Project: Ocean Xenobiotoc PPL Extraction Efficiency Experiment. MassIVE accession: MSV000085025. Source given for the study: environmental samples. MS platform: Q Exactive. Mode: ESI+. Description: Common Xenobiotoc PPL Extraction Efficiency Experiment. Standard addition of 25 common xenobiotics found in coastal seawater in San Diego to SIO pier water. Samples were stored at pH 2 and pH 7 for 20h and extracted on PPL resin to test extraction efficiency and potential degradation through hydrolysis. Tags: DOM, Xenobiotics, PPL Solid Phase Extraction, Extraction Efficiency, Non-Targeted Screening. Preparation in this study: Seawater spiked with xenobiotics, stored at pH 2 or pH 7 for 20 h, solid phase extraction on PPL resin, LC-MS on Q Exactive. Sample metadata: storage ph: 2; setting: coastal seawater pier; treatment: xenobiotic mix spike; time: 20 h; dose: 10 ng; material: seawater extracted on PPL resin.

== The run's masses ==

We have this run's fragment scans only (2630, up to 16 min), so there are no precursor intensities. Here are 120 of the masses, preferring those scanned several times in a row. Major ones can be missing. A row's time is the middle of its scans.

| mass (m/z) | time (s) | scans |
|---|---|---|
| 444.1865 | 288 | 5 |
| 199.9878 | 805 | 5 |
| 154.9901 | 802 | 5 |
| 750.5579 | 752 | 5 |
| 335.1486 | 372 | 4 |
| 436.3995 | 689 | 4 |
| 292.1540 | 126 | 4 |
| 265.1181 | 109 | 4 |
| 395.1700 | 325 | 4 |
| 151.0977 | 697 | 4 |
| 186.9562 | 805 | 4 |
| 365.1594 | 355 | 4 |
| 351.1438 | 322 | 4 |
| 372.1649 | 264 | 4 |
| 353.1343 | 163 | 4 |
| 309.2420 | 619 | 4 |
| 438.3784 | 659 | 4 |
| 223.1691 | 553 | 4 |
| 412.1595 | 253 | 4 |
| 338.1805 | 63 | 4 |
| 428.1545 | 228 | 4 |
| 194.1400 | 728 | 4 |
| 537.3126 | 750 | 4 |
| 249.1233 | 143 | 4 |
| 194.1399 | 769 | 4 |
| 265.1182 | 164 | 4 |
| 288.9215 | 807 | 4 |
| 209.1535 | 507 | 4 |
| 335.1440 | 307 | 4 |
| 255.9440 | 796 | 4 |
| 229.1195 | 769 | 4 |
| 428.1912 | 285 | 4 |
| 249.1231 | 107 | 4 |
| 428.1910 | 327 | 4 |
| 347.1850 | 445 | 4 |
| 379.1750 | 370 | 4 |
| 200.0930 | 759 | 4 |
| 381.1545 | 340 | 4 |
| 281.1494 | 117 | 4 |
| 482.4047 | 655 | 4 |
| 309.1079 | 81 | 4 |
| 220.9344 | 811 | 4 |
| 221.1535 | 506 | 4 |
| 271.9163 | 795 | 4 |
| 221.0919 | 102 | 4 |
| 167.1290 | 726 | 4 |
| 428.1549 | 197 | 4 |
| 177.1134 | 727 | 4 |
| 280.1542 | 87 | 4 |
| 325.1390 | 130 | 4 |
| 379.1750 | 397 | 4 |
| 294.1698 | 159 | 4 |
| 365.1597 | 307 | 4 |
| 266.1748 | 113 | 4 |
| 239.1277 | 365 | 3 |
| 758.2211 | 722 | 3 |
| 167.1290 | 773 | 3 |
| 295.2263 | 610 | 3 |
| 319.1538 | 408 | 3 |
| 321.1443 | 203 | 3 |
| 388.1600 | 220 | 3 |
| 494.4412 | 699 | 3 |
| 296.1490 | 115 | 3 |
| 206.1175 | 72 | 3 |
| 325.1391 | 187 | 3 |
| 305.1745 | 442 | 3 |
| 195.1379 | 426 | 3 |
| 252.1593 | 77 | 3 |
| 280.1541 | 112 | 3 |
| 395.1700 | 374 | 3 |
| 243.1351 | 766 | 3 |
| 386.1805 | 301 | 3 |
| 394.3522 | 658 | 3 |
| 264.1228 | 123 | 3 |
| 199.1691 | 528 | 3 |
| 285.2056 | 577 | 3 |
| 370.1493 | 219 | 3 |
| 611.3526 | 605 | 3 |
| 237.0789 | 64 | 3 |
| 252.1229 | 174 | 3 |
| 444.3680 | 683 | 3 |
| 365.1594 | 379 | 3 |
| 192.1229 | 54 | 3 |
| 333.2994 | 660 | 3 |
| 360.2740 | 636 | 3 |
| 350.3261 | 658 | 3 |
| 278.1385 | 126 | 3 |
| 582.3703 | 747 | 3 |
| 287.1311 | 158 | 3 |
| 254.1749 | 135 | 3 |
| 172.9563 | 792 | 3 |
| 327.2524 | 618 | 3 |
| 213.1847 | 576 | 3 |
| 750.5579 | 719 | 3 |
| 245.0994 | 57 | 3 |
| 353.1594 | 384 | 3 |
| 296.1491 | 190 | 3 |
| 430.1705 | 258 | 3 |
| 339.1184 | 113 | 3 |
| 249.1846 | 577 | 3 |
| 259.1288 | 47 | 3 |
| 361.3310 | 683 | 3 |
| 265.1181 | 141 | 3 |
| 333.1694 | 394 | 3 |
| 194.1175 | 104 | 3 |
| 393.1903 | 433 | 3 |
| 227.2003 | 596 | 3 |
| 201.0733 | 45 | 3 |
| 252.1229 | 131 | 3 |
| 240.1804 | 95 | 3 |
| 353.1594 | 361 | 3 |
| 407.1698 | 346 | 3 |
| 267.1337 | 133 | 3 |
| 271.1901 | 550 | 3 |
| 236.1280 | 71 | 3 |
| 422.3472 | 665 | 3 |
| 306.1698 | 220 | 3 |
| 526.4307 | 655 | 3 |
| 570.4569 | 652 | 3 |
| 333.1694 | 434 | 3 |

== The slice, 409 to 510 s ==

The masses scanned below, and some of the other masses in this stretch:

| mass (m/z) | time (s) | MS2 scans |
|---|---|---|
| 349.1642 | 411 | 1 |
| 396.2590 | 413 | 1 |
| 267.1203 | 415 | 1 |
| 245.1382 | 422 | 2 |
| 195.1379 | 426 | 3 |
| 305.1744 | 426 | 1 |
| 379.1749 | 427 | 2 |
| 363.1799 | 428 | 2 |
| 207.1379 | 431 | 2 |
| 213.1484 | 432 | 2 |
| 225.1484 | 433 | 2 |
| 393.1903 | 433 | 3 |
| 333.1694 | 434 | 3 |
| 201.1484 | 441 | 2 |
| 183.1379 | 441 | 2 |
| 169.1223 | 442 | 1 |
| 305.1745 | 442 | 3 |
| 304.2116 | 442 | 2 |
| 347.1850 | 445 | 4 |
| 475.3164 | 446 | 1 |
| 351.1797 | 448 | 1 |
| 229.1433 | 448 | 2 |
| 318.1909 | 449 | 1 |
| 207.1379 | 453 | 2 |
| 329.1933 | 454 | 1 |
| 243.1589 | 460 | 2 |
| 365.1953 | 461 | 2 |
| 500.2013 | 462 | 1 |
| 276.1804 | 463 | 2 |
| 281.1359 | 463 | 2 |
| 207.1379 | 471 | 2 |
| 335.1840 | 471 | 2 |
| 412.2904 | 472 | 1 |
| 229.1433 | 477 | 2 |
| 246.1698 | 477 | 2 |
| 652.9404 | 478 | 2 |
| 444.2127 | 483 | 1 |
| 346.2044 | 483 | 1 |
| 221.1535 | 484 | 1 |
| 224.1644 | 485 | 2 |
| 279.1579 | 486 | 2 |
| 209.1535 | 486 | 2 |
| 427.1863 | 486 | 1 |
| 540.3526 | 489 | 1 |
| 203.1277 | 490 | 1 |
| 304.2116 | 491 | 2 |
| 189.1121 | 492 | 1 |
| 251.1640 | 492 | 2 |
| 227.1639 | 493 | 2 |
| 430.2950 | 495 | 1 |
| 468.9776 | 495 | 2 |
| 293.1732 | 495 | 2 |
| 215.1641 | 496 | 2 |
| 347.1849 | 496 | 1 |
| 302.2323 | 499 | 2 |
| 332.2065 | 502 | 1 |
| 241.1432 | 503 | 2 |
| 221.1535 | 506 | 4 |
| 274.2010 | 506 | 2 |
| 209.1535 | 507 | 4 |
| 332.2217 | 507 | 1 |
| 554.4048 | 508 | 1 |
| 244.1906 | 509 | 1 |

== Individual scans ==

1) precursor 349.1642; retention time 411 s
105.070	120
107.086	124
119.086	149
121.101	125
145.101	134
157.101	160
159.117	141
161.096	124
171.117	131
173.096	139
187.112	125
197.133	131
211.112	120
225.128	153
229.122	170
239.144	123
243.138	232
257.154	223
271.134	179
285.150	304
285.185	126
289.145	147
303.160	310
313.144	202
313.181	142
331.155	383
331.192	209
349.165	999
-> The ion is C19H25O6+. Confidence 1.00.
Annotated peaks: 105.070: C8H9+ | 107.086: C8H11+ | 119.086: C9H11+ | 121.101: C9H13+ | 145.101: C11H13+ | 157.101: C12H13+ | 159.117: C12H15+ | 161.096: C11H13O+ | 171.117: C13H15+ | 173.096: C12H13O+ | 187.112: C13H15O+ | 197.133: C15H17+ | 211.112: C15H15O+ | 225.128: C16H17O+ | 229.122: C15H17O2+ | 239.144: C17H19O+ | 243.138: C16H19O2+ | 257.154: C17H21O2+ | 271.134: C17H19O3+ | 285.150: C18H21O3+ | 289.145: C17H21O4+ | 303.160: C18H23O4+ | 313.144: C19H21O4+ | 331.155: C19H23O5+ | 349.165: precursor

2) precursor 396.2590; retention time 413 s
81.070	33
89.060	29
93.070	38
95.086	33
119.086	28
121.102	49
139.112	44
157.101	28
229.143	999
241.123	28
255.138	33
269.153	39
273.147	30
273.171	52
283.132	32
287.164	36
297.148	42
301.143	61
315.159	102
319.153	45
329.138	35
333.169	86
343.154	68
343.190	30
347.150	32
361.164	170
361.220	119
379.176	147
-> The ion is C18H38NO8+. Some main peaks are unassigned, so the spectrum may be mixed.

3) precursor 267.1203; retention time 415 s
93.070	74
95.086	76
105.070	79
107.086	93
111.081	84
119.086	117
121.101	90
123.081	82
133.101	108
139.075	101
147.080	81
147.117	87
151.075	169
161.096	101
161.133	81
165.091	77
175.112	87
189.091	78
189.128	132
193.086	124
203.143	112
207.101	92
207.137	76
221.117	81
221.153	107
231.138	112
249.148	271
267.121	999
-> Best ion formula, uncertain: C12H20NaO5+. Confidence 0.61.
Annotated peaks: 93.070: C7H9+ | 95.086: C7H11+ | 105.070: C8H9+ | 107.086: C8H11+ | 111.081: C7H11O+ | 119.086: C9H11+ | 121.101: C9H13+ | 123.081: C8H11O+ | 133.101: C10H13+ | 139.075: C8H11O2+ | 147.080: C10H11O+ | 147.117: C11H15+ | 151.075: C9H11O2+ | 161.096: C11H13O+ | 165.091: C10H13O2+ | 175.112: C12H15O+ | 189.091: C12H13O2+ | 193.086: C11H13O3+ | 207.101: C12H15O3+ | 267.121: precursor

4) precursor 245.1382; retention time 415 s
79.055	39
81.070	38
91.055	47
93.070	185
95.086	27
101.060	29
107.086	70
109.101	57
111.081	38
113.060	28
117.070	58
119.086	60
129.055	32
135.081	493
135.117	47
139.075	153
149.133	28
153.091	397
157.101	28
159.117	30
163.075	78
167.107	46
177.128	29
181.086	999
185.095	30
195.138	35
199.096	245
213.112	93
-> Ion C12H21O5+, likely [M+H]+ of C12H20O5; structure open. Confidence 0.97.
Annotated peaks: 91.055: C7H7+ | 93.070: C7H9+ | 107.086: C8H11+ | 109.101: C8H13+ | 117.070: C9H9+ | 119.086: C9H11+ | 135.081: C9H11O+ | 135.117: C10H15+ | 139.075: C8H11O2+ | 153.091: C9H13O2+ | 163.075: C10H11O2+ | 167.107: C10H15O2+ | 181.086: C10H13O3+ | 199.096: C10H15O4+ | 213.112: C11H17O4+

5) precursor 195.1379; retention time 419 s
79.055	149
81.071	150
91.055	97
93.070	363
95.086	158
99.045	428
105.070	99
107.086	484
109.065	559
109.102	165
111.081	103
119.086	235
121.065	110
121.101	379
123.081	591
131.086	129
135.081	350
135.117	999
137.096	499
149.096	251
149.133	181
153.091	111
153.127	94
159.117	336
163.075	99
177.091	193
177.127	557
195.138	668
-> The ion is C12H19O2+. Confidence 1.00.
Annotated peaks: 79.055: C6H7+ | 81.071: C6H9+ | 91.055: C7H7+ | 93.070: C7H9+ | 95.086: C7H11+ | 99.045: C5H7O2+ | 105.070: C8H9+ | 107.086: C8H11+ | 109.065: C7H9O+ | 109.102: C8H13+ | 111.081: C7H11O+ | 119.086: C9H11+ | 121.065: C8H9O+ | 121.101: C9H13+ | 123.081: C8H11O+ | 131.086: C10H11+ | 135.081: C9H11O+ | 135.117: C10H15+ | 137.096: C9H13O+ | 149.096: C10H13O+ | 149.133: C11H17+ | 153.091: C9H13O2+ | 153.127: C10H17O+ | 159.117: C12H15+ | 177.127: C12H17O+ | 195.138: precursor

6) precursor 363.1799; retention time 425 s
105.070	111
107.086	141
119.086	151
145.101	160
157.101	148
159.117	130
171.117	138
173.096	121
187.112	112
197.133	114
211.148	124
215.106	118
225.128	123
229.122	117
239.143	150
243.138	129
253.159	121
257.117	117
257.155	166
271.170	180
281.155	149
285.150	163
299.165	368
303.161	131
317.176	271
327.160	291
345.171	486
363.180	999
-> Ion C20H27O6+, likely [M+H]+ of C20H26O6; structure open. Confidence 0.93.
Annotated peaks: 105.070: C8H9+ | 107.086: C8H11+ | 119.086: C9H11+ | 145.101: C11H13+ | 157.101: C12H13+ | 159.117: C12H15+ | 171.117: C13H15+ | 173.096: C12H13O+ | 187.112: C13H15O+ | 197.133: C15H17+ | 211.148: C16H19+ | 215.106: C14H15O2+ | 225.128: C16H17O+ | 239.143: C17H19O+ | 243.138: C16H19O2+ | 253.159: C18H21O+ | 257.117: C16H17O3+ | 257.155: C17H21O2+ | 271.170: C18H23O2+ | 281.155: C19H21O2+ | 285.150: C18H21O3+ | 299.165: C19H23O3+ | 303.161: C18H23O4+ | 317.176: C19H25O4+ | 327.160: C20H23O4+ | 345.171: C20H25O5+ | 363.180: precursor

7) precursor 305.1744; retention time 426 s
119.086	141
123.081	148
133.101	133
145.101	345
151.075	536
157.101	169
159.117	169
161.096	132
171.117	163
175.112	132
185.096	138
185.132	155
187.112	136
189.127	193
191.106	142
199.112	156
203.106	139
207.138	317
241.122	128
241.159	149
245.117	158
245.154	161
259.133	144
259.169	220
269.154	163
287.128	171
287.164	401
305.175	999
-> The ion is C18H25O4+. Confidence 0.98.
Annotated peaks: 119.086: C9H11+ | 123.081: C8H11O+ | 133.101: C10H13+ | 145.101: C11H13+ | 151.075: C9H11O2+ | 157.101: C12H13+ | 159.117: C12H15+ | 161.096: C11H13O+ | 171.117: C13H15+ | 175.112: C12H15O+ | 185.096: C13H13O+ | 185.132: C14H17+ | 187.112: C13H15O+ | 189.127: C13H17O+ | 191.106: C12H15O2+ | 199.112: C14H15O+ | 203.106: C13H15O2+ | 207.138: C13H19O2+ | 241.122: C16H17O2+ | 241.159: C17H21O+ | 245.117: C15H17O3+ | 245.154: C16H21O2+ | 259.133: C16H19O3+ | 259.169: C17H23O2+ | 269.154: C18H21O2+ | 287.164: C18H23O3+ | 305.175: precursor

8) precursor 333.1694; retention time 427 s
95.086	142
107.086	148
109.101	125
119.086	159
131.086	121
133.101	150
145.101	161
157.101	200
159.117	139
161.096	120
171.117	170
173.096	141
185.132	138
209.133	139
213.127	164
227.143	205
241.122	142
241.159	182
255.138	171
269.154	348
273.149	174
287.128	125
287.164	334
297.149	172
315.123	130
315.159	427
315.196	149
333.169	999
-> The ion is C19H25O5+. Confidence 1.00.
Annotated peaks: 95.086: C7H11+ | 107.086: C8H11+ | 109.101: C8H13+ | 119.086: C9H11+ | 131.086: C10H11+ | 133.101: C10H13+ | 145.101: C11H13+ | 157.101: C12H13+ | 159.117: C12H15+ | 161.096: C11H13O+ | 171.117: C13H15+ | 173.096: C12H13O+ | 185.132: C14H17+ | 209.133: C16H17+ | 213.127: C15H17O+ | 227.143: C16H19O+ | 241.122: C16H17O2+ | 241.159: C17H21O+ | 269.154: C18H21O2+ | 273.149: C17H21O3+ | 287.128: C17H19O4+ | 287.164: C18H23O3+ | 297.149: C19H21O3+ | 315.159: C19H23O4+ | 333.169: precursor

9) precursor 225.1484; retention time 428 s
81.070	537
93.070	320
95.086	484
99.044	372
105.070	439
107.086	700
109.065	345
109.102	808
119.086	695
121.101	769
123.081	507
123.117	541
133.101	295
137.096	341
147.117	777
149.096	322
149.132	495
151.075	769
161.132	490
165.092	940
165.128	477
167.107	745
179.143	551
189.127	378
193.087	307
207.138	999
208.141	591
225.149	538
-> Ion C13H21O3+, likely [M+H]+ of C13H20O3; structure open. Confidence 0.76.
Annotated peaks: 81.070: C6H9+ | 93.070: C7H9+ | 95.086: C7H11+ | 99.044: C5H7O2+ | 105.070: C8H9+ | 107.086: C8H11+ | 109.065: C7H9O+ | 109.102: C8H13+ | 119.086: C9H11+ | 121.101: C9H13+ | 123.081: C8H11O+ | 123.117: C9H15+ | 133.101: C10H13+ | 137.096: C9H13O+ | 147.117: C11H15+ | 149.096: C10H13O+ | 149.132: C11H17+ | 151.075: C9H11O2+ | 161.132: C12H17+ | 165.092: C10H13O2+ | 165.128: C11H17O+ | 167.107: C10H15O2+ | 179.143: C12H19O+ | 189.127: C13H17O+ | 207.138: C13H19O2+ | 225.149: precursor

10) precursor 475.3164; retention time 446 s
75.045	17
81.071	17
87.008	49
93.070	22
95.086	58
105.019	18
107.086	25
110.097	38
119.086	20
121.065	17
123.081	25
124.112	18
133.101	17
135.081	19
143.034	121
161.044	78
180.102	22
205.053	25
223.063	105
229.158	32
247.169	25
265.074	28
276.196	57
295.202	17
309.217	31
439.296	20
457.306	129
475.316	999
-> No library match. Formula: undetermined. Losses from the precursor: 2 H2O to 439.296. Small ions: 135.081 C9H11O+, 133.101 C10H13+, 124.112 C8H14N+, 123.081 C8H11O+, 121.065 C8H9O+, 119.086 C9H11+, 110.097 C7H12N+, 107.086 C8H11+, 105.019 C3H5O4+, 95.086 C7H11+, 93.070 C7H9+, 87.008 C3H3O3+, 81.071 C6H9+, 75.045 C3H7O2+.

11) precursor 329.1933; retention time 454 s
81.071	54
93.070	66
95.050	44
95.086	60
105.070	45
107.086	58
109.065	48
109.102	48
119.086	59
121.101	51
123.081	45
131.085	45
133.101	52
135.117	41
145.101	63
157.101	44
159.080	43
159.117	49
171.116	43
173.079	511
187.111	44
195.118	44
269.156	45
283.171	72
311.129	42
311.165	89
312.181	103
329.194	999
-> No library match. Tentative formulas, best first: C15H30NaO6+ 0.10. Small ions: 159.117 C12H15+, 159.080 C11H11O+, 145.101 C11H13+, 135.117 C10H15+, 133.101 C10H13+, 131.085 C10H11+, 123.081 C8H11O+, 121.101 C9H13+, 119.086 C9H11+, 109.102 C8H13+, 109.065 C7H9O+, 107.086 C8H11+, 105.070 C8H9+, 95.086 C7H11+, 95.050 C6H7O+, 93.070 C7H9+, 81.071 C6H9+.

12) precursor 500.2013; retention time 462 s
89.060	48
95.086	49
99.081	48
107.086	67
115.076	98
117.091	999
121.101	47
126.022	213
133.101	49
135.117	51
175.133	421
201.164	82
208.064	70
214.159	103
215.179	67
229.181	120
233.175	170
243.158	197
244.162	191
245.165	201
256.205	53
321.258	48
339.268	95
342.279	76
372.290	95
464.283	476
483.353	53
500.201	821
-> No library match. Formula: undetermined. Small ions: 135.117 C10H15+, 117.091 C6H13O2+, 115.076 C6H11O2+, 107.086 C8H11+.

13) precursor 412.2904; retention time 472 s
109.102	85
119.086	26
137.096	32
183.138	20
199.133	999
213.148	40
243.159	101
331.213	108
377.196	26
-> Ion C19H42NO8+, likely [M+NH4]+ of C19H38O8; structure open. Confidence 0.89. Likely class: Fatty Acyls. This scan alone may not settle the call.
Annotated peaks: 109.102: C8H13+ | 199.133: C11H19O3+ | 331.213: C17H31O6+

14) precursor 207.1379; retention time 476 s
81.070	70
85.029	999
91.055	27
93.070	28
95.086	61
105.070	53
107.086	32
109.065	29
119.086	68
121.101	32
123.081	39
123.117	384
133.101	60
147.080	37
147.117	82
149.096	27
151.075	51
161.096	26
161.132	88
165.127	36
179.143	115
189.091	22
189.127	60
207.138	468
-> The ion is C13H19O2+. This scan alone may not settle the call. Confidence 0.98.
Annotated peaks: 81.070: C6H9+ | 85.029: C4H5O2+ | 95.086: C7H11+ | 105.070: C8H9+ | 119.086: C9H11+ | 123.117: C9H15+ | 133.101: C10H13+ | 147.117: C11H15+ | 151.075: C9H11O2+ | 161.132: C12H17+ | 179.143: C12H19O+ | 189.127: C13H17O+ | 207.138: precursor

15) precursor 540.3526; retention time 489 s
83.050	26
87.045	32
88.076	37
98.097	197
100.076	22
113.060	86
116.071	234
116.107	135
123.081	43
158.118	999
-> The ion is C29H50NO8+. Confidence 1.00. Likely class: Organooxygen compounds.
Annotated peaks: 98.097: C6H12N+ | 113.060: C6H9O2+ | 116.071: C5H10NO2+ | 116.107: C6H14NO+ | 123.081: C8H11O+ | 158.118: C8H16NO2+

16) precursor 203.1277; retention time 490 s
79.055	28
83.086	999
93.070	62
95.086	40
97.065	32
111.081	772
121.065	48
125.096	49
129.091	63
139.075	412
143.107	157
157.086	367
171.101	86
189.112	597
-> Ion C10H19O4+, likely [M+H]+ of C10H18O4; structure open. Confidence 0.99. Likely class: Fatty Acyls.
Annotated peaks: 83.086: C6H11+ | 93.070: C7H9+ | 111.081: C7H11O+ | 121.065: C8H9O+ | 125.096: C8H13O+ | 129.091: C7H13O2+ | 139.075: C8H11O2+ | 143.107: C8H15O2+ | 157.086: C8H13O3+ | 171.101: C9H15O3+ | 189.112: C9H17O4+
Candidates for C10H18O4 [M+H]+, with the chance of each: 8-ethoxy-8-oxooctanoic acid, CCOC(=O)CCCCCCC(=O)O (18%) | Dimethyl suberate, COC(=O)CCCCCCC(=O)OC (13%) | Sebacic acid, O=C(O)CCCCCCCCC(=O)O (9%) | COC(=O)CCCCCCCC(=O)O (8%) | not listed (52%)

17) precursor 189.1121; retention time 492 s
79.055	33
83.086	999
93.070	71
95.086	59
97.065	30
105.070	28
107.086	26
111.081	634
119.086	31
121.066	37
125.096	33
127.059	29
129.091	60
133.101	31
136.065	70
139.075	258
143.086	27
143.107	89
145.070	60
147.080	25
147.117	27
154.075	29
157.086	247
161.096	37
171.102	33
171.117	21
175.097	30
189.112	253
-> The ion is C9H17O4+. Confidence 1.00.
Annotated peaks: 83.086: C6H11+ | 93.070: C7H9+ | 95.086: C7H11+ | 111.081: C7H11O+ | 129.091: C7H13O2+ | 139.075: C8H11O2+ | 143.107: C8H15O2+ | 157.086: C8H13O3+ | 189.112: precursor

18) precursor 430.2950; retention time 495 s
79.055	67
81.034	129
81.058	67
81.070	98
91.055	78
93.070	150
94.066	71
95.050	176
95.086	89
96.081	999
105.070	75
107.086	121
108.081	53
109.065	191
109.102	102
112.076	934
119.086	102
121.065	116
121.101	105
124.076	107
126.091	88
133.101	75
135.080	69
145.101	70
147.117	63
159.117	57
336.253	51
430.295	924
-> The ion is C26H40NO4+. Confidence 1.00.
Annotated peaks: 79.055: C6H7+ | 81.034: C5H5O+ | 81.070: C6H9+ | 91.055: C7H7+ | 93.070: C7H9+ | 94.066: C6H8N+ | 95.050: C6H7O+ | 95.086: C7H11+ | 96.081: C6H10N+ | 105.070: C8H9+ | 107.086: C8H11+ | 108.081: C7H10N+ | 109.065: C7H9O+ | 109.102: C8H13+ | 112.076: C6H10NO+ | 119.086: C9H11+ | 121.065: C8H9O+ | 121.101: C9H13+ | 124.076: C7H10NO+ | 126.091: C7H12NO+ | 133.101: C10H13+ | 135.080: C9H11O+ | 145.101: C11H13+ | 147.117: C11H15+ | 159.117: C12H15+ | 430.295: precursor

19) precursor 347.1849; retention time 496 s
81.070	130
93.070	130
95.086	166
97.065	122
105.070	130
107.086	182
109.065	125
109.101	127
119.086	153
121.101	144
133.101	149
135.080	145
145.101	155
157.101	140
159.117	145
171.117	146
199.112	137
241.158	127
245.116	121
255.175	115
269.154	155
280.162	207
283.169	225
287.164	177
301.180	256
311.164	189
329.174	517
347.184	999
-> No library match. Formula: undetermined. Losses from the precursor: 2 H2O to 311.164, CH2O2 to 301.180, C2H4O2 to 287.164, CH2O2 + H2O to 283.169. Small ions: 145.101 C11H13+, 135.080 C9H11O+, 133.101 C10H13+, 121.101 C9H13+, 119.086 C9H11+, 109.101 C8H13+, 109.065 C7H9O+, 107.086 C8H11+, 105.070 C8H9+, 97.065 C6H9O+, 95.086 C7H11+, 93.070 C7H9+, 81.070 C6H9+.

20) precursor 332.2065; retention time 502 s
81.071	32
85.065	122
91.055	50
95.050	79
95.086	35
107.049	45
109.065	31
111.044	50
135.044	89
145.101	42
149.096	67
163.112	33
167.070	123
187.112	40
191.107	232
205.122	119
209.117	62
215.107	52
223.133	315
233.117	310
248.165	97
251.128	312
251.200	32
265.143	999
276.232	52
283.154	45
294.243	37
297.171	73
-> Ion C16H30NO6+, likely [M+NH4]+ of C16H26O6; structure open. Confidence 0.99.
Annotated peaks: 85.065: C5H9O+ | 91.055: C7H7+ | 95.050: C6H7O+ | 107.049: C7H7O+ | 111.044: C6H7O2+ | 135.044: C8H7O2+ | 145.101: C11H13+ | 149.096: C10H13O+ | 167.070: C9H11O3+ | 187.112: C13H15O+ | 205.122: C13H17O2+ | 215.107: C14H15O2+ | 223.133: C13H19O3+ | 233.117: C14H17O3+ | 248.165: C15H22NO2+ | 251.128: C14H19O4+ | 265.143: C15H21O4+ | 283.154: C15H23O5+ | 297.171: C16H25O5+

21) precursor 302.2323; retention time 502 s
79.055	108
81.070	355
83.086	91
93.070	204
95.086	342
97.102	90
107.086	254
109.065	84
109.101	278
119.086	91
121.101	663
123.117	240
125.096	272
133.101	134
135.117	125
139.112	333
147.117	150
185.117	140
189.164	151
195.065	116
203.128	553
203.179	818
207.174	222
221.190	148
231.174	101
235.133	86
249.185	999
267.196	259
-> Ion C16H32NO4+, likely [M+NH4]+ of C16H28O4; structure open. Confidence 0.98.
Annotated peaks: 79.055: C6H7+ | 81.070: C6H9+ | 83.086: C6H11+ | 93.070: C7H9+ | 95.086: C7H11+ | 97.102: C7H13+ | 107.086: C8H11+ | 109.065: C7H9O+ | 109.101: C8H13+ | 119.086: C9H11+ | 121.101: C9H13+ | 123.117: C9H15+ | 125.096: C8H13O+ | 133.101: C10H13+ | 135.117: C10H15+ | 139.112: C9H15O+ | 147.117: C11H15+ | 185.117: C10H17O3+ | 189.164: C14H21+ | 203.128: C10H19O4+ | 203.179: C15H23+ | 207.174: C14H23O+ | 221.190: C15H25O+ | 231.174: C16H23O+ | 249.185: C16H25O2+ | 267.196: C16H27O3+

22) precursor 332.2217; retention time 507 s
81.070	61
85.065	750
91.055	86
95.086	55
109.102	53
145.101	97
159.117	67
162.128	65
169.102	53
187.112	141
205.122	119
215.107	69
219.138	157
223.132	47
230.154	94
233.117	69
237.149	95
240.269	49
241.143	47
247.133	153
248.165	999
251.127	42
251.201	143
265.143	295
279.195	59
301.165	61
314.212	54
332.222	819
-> The ion is C20H30NO3+. Confidence 0.99.
Annotated peaks: 81.070: C6H9+ | 85.065: C5H9O+ | 91.055: C7H7+ | 95.086: C7H11+ | 109.102: C8H13+ | 145.101: C11H13+ | 159.117: C12H15+ | 162.128: C11H16N+ | 169.102: C13H13+ | 187.112: C13H15O+ | 205.122: C13H17O2+ | 215.107: C14H15O2+ | 219.138: C14H19O2+ | 230.154: C15H20NO+ | 233.117: C14H17O3+ | 237.149: C14H21O3+ | 247.133: C15H19O3+ | 248.165: C15H22NO2+ | 251.201: C16H27O2+ | 314.212: C20H28NO2+ | 332.222: precursor

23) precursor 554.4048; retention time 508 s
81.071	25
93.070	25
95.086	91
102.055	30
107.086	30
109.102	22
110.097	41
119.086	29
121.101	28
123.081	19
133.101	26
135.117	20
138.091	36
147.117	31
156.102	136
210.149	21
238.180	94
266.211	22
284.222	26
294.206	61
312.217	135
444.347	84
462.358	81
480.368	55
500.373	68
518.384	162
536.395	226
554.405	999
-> Ion C31H56NO7+, likely [M+H]+ of C31H55NO7; structure open. Confidence 0.89.
Annotated peaks: 81.071: C6H9+ | 93.070: C7H9+ | 95.086: C7H11+ | 102.055: C4H8NO2+ | 107.086: C8H11+ | 109.102: C8H13+ | 110.097: C7H12N+ | 119.086: C9H11+ | 121.101: C9H13+ | 123.081: C8H11O+ | 133.101: C10H13+ | 135.117: C10H15+ | 138.091: C8H12NO+ | 147.117: C11H15+ | 156.102: C8H14NO2+ | 210.149: C12H20NO2+ | 238.180: C14H24NO2+ | 266.211: C16H28NO2+ | 284.222: C16H30NO3+ | 294.206: C17H28NO3+ | 312.217: C17H30NO4+ | 444.347: C28H46NO3+ | 462.358: C28H48NO4+ | 480.368: C28H50NO5+ | 500.373: C31H50NO4+ | 518.384: C31H52NO5+ | 536.395: C31H54NO6+ | 554.405: precursor

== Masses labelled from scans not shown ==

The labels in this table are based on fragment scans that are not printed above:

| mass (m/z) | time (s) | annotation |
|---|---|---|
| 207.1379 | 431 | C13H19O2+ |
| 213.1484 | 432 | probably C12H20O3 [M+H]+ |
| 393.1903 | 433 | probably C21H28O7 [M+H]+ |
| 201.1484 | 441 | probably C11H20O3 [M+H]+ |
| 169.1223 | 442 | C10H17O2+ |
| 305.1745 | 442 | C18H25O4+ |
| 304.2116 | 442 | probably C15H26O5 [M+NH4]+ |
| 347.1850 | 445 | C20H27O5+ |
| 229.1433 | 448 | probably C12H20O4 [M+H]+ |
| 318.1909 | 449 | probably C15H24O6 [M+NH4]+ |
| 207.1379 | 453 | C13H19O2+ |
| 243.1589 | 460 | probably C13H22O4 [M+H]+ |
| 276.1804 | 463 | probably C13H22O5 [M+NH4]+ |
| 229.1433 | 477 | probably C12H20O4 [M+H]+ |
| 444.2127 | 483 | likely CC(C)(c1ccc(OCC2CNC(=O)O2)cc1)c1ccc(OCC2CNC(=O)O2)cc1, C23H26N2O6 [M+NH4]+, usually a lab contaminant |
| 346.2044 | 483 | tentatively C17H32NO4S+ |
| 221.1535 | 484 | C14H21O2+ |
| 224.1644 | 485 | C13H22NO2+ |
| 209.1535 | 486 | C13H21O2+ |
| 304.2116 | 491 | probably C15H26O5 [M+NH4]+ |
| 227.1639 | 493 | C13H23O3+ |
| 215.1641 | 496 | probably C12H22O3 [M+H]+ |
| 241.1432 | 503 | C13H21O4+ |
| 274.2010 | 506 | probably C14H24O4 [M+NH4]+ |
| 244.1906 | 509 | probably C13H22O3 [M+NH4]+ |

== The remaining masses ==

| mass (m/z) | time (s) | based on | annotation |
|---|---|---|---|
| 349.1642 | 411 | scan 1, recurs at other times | C19H25O6+ (perhaps background, or a peak's tail) |
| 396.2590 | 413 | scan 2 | probably C18H38NO8+ (the spectrum may be mixed) |
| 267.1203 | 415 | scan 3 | tentatively C12H20NaO5+ |
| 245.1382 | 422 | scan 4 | probably C12H20O5 [M+H]+ |
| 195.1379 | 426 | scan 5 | C12H19O2+ |
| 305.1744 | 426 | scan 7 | C18H25O4+ |
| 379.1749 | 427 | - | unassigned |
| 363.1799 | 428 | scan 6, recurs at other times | probably C20H26O6 [M+H]+ (perhaps background, or a peak's tail) |
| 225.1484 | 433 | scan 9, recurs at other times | probably C13H20O3 [M+H]+ (perhaps background, or a peak's tail) |
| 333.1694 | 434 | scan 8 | C19H25O5+ |
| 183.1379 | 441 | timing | probably [M+H-H2O]+ of the molecule that gives 201.1484 (C11H20O3) |
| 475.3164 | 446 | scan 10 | unassigned |
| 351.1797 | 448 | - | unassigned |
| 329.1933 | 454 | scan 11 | unassigned |
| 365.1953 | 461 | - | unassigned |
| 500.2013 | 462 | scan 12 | unassigned |
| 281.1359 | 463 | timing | probably [M+Na]+ of the molecule that gives 276.1804 (C13H22O5) |
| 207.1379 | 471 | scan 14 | probably C13H19O2+ |
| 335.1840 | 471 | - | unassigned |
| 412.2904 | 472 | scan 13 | probably C19H38O8 [M+NH4]+ |
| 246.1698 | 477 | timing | probably [M+NH4]+ of the molecule that gives 229.1433 (C12H20O4) |
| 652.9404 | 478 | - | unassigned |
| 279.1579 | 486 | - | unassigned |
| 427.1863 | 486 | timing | probably [M+H]+ of the molecule that gives 444.2127 (C23H26N2O6), usually a lab contaminant |
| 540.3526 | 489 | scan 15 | C29H50NO8+ |
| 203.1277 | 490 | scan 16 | probably C10H18O4 [M+H]+ |
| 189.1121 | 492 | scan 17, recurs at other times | C9H17O4+ (perhaps background, or a peak's tail) |
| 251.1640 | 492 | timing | probably [M+H-2H2O]+ of the molecule that gives 304.2116 (C15H26O5) |
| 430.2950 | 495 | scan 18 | C26H40NO4+ |
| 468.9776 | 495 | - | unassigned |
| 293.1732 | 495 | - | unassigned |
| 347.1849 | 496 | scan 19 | unassigned |
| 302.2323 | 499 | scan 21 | probably C16H28O4 [M+NH4]+ |
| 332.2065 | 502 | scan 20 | probably C16H26O6 [M+NH4]+ |
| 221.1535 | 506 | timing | probably [M+H-2H2O]+ of the molecule that gives 274.2010 (C14H24O4) |
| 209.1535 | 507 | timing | probably [M+H-H2O]+ of the molecule that gives 244.1906 (C13H22O3) |
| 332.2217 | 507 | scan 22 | C20H30NO3+ |
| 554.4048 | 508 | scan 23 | probably C31H55NO7 [M+H]+ |

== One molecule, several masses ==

- At 441 s, 2 masses probably come from one molecule, C11H20O3: 201.1484 [M+H]+ and 183.1379 [M+H-H2O]+.
- At 463 s, 2 masses probably come from one molecule, C13H22O5: 276.1804 [M+NH4]+ and 281.1359 [M+Na]+.
- At 477 s, 2 masses probably come from one molecule, C12H20O4: 229.1433 [M+H]+ and 246.1698 [M+NH4]+.
- At 483 s, 2 masses probably come from one molecule, likely CC(C)(c1ccc(OCC2CNC(=O)O2)cc1)c1ccc(OCC2CNC(=O)O2)cc1 (C23H26N2O6), usually a lab contaminant: 444.2127 [M+NH4]+ and 427.1863 [M+H]+.
- At 491 s, 2 masses probably come from one molecule, C15H26O5: 304.2116 [M+NH4]+ and 251.1640 [M+H-2H2O]+.
- At 506 s, 2 masses probably come from one molecule, C14H24O4: 274.2010 [M+NH4]+ and 221.1535 [M+H-2H2O]+.
- At 509 s, 2 masses probably come from one molecule, C13H22O3: 244.1906 [M+NH4]+ and 209.1535 [M+H-H2O]+.